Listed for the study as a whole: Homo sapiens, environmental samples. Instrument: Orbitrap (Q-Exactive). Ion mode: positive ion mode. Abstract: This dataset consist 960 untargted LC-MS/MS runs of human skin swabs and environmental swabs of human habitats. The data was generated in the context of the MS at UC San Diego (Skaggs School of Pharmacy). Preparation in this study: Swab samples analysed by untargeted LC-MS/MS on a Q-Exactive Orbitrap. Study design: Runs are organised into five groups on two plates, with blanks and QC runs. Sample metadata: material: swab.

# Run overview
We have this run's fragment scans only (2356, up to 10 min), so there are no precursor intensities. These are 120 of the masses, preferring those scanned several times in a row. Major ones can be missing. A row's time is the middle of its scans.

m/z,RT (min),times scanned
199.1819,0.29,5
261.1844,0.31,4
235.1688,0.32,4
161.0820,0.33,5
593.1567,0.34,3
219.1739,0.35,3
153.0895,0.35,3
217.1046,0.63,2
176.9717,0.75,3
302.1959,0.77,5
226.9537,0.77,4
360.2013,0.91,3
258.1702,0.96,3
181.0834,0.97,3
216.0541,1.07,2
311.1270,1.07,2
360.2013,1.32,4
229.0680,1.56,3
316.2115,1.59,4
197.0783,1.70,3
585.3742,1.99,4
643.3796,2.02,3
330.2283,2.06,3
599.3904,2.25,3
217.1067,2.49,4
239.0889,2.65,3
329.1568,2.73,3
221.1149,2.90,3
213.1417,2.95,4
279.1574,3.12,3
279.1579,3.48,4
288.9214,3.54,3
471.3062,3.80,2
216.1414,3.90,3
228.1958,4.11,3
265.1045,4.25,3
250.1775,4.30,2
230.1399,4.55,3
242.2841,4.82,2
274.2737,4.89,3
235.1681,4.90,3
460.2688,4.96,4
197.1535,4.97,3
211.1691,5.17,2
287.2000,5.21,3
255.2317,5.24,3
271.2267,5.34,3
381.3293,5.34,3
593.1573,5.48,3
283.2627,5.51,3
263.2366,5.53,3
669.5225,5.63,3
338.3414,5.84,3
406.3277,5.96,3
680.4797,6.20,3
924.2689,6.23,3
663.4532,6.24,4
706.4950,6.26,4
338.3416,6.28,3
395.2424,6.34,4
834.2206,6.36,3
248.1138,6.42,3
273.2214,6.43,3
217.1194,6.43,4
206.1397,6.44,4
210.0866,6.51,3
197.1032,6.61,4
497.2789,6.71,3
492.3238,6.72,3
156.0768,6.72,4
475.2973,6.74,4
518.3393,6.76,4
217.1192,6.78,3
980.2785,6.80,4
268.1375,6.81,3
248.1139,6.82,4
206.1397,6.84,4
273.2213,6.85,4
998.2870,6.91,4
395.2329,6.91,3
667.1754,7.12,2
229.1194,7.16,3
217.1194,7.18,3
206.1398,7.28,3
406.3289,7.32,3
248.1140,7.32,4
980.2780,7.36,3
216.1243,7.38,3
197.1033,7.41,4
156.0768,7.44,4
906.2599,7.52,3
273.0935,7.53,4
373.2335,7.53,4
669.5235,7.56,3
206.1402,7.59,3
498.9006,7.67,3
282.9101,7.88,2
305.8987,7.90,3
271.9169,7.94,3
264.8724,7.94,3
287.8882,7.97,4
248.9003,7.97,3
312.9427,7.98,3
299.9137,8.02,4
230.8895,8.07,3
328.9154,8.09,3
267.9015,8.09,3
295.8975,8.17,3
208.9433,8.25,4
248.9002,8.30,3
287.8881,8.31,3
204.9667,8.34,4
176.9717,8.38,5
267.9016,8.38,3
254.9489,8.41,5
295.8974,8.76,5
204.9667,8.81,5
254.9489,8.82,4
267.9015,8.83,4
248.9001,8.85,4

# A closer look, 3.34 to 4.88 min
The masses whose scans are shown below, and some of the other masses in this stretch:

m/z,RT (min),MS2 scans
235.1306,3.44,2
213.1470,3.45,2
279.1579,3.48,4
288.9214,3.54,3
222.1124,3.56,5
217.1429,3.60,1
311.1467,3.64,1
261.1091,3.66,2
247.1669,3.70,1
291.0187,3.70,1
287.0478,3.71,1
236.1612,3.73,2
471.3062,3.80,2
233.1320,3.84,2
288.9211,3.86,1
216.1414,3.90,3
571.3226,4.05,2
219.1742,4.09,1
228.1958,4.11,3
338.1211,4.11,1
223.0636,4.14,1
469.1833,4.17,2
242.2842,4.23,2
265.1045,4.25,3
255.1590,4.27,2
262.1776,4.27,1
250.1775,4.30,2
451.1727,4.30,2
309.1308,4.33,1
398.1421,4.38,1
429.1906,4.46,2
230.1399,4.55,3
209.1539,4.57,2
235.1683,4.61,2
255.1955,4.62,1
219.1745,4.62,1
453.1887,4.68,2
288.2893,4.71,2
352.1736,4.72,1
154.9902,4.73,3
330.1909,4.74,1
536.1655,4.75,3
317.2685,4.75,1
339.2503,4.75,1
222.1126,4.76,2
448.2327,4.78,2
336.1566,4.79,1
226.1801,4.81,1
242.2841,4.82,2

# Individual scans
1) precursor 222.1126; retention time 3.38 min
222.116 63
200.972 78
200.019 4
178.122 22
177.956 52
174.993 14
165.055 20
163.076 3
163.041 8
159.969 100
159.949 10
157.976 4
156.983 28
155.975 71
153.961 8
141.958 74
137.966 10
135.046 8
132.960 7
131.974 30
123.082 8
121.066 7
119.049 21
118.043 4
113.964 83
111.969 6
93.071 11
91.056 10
Losses from the precursor: CO2 to 178.122, C5H7NO3 to 93.071. No confident formula. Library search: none.

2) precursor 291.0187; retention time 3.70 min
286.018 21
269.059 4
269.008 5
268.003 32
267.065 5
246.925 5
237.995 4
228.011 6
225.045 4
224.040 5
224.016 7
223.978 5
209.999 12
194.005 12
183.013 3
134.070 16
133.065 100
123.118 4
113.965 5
Likely iron adduct ion: FeC13H12N2ONa+.

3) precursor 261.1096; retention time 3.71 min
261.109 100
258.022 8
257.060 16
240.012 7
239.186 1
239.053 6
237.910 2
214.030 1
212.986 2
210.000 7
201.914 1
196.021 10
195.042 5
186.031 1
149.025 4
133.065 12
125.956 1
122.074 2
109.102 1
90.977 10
Tentative composition C13H18NaO4+. This scan alone may not settle the call.

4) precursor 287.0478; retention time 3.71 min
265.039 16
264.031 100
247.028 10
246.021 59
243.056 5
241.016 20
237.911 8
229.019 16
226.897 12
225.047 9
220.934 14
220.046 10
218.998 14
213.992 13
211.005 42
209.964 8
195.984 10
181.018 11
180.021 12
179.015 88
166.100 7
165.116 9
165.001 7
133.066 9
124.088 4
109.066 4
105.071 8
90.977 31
Likely iron adduct ion: FeC13H15N2O2+.

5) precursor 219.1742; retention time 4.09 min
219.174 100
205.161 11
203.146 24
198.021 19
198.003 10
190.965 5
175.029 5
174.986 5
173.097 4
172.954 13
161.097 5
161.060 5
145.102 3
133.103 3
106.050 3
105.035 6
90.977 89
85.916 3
Tentative composition C15H23O+. May be an in-source fragment. Some main peaks are unassigned, so the spectrum may be mixed.

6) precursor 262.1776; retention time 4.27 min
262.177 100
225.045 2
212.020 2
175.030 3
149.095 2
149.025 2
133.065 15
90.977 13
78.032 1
Tentative composition C14H25NNaO2+. This ion alone may not settle the call.

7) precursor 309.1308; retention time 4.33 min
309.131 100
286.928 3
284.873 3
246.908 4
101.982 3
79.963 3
Tentative composition C14H22NaO6+. This ion alone may not settle the call.

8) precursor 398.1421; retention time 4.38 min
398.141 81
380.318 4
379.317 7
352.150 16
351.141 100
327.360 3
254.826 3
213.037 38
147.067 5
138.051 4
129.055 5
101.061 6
Candidate ion formulas, none certain: C16H25NNaO9+, score 0.22. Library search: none.

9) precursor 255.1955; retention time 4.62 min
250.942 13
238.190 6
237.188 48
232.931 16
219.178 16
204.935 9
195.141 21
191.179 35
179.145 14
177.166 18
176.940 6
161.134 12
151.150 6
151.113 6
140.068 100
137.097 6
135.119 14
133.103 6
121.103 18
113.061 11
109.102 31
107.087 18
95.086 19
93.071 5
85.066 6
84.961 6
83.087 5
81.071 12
Losses from the precursor: CH2O2 + H2O to 191.179. Fragments with one fitting formula: 109.102 C8H13+, 95.086 C7H11+. No confident formula. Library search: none.

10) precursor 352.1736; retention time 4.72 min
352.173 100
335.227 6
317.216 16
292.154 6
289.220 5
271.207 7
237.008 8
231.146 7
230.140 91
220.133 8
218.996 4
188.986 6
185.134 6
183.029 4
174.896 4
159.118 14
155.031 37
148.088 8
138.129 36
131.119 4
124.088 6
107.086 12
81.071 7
Tentative composition C16H27NNaO6+. This ion alone may not settle the call.
Annotated peaks: 352.173 = C16H27NNaO6+ precursor | 292.154 = C14H23NNaO4+ (C2H4O2 lost) | 230.140 = C11H20NO4+ (C5H7NaO2 lost) | 220.133 = C13H18NO2+ | 185.134 = C14H17+ | 183.029 = C8H7O5+ | 155.031 = C5H8NaO4+ (C11H19NO2 lost) | 107.086 = C8H11+ | 81.071 = C6H9+

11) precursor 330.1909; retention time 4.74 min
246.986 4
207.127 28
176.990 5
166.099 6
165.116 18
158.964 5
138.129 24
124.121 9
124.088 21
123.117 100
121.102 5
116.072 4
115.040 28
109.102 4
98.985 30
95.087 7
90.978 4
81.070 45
Fragments with one fitting formula: 123.117 C9H15+, 81.070 C6H9+. No confident formula. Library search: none.

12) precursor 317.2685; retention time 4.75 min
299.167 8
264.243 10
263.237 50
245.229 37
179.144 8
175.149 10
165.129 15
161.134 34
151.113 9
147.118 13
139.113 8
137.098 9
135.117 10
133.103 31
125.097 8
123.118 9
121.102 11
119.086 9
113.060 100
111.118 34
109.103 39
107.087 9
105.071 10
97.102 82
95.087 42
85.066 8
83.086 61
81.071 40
Composition C18H37O4+; not identified further. This ion alone may not settle the call.
Annotated peaks: 263.237 = C18H31O+ (3 H2O lost) | 151.113 = C10H15O+ | 139.113 = C9H15O+ | 135.117 = C10H15+ | 125.097 = C8H13O+ | 123.118 = C9H15+ | 121.102 = C9H13+ | 119.086 = C9H11+ | 113.060 = C6H9O2+ | 105.071 = C8H9+ | 97.102 = C7H13+ | 83.086 = C6H11+ | 81.071 = C6H9+

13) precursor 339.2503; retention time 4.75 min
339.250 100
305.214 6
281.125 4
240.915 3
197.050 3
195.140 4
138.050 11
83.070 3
Tentative composition C18H36NaO4+. This scan alone may not settle the call.

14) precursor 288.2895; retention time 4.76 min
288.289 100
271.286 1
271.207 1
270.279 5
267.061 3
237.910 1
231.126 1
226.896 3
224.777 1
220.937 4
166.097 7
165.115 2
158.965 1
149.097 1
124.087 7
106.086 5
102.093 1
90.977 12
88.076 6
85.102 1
Composition C17H38NO2+; not identified further.

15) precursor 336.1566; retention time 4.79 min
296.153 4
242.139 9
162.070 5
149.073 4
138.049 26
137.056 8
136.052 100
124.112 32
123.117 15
Tentative composition C15H27ClNO5+.
Ranked candidates for C15H26ClNO5 [M+H]+: CC1(C)CC(OC(=O)CCC(=O)O)CC(C)(C)N1OCCCl (in silico) 0.15 | other 0.85
Annotated peaks: 242.139 = C12H20NO4+ (C3H7ClO lost) | 149.073 = C7H14ClO+ (C8H13NO4 lost) | 136.052 = C5H11ClNO+ | 124.112 = C8H14N+ | 123.117 = C9H15+

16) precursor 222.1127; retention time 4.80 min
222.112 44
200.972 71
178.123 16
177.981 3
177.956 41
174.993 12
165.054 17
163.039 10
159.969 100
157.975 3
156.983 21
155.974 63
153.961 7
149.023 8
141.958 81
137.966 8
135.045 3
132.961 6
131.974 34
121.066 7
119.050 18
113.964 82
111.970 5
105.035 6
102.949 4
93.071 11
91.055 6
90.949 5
Tentative composition C12H16NO3+. This scan alone may not settle the call. Some main peaks are unassigned, so the spectrum may be mixed.

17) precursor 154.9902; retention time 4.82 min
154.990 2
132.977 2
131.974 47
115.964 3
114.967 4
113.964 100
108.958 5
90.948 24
Likely inorganic or metal-containing ion.

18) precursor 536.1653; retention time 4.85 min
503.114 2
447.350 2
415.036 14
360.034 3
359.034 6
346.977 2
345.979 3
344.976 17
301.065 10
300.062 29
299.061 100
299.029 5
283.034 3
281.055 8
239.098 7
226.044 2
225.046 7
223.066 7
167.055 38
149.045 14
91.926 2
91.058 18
Likely siloxane background ion.

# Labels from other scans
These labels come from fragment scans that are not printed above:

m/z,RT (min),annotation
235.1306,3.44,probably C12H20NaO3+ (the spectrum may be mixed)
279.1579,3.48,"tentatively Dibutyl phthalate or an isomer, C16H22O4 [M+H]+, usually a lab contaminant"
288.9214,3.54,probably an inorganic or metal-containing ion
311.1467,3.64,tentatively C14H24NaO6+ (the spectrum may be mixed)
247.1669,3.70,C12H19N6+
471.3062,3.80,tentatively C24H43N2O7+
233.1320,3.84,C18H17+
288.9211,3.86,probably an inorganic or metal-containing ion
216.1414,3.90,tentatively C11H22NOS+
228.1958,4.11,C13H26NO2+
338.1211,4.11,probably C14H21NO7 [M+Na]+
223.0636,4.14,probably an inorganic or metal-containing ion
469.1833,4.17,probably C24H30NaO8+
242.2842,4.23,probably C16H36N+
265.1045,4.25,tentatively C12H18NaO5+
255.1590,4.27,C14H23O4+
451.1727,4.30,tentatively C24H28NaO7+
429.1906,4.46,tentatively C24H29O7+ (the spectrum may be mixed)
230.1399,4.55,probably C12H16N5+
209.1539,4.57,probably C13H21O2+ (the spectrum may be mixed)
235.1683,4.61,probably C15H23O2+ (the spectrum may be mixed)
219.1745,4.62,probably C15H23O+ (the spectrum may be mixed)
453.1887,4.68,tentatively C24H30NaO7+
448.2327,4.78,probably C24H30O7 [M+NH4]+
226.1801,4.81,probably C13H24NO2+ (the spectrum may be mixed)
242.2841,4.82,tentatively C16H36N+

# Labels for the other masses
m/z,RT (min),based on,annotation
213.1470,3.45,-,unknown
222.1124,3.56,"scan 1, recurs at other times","unknown (perhaps background, or a peak's tail)"
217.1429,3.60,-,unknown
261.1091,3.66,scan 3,tentatively C13H18NaO4+
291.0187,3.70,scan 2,probably an iron adduct ion
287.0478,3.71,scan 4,probably an iron adduct ion
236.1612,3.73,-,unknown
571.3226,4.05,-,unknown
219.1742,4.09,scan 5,tentatively C15H23O+ (the spectrum may be mixed)
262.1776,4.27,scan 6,tentatively C14H25NNaO2+
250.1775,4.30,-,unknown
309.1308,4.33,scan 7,tentatively C14H22NaO6+
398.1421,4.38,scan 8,unknown
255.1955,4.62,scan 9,unknown
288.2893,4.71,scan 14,probably C17H38NO2+
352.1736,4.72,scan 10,tentatively C16H27NNaO6+
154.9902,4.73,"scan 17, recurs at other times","probably an inorganic or metal-containing ion (perhaps background, or a peak's tail)"
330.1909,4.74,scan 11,unknown
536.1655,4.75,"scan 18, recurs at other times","probably a siloxane background ion (perhaps background, or a peak's tail)"
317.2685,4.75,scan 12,probably C18H37O4+
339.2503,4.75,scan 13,tentatively C18H36NaO4+
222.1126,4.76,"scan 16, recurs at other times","tentatively C12H16NO3+ (the spectrum may be mixed) (perhaps background, or a peak's tail)"
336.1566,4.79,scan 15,tentatively C15H27ClNO5+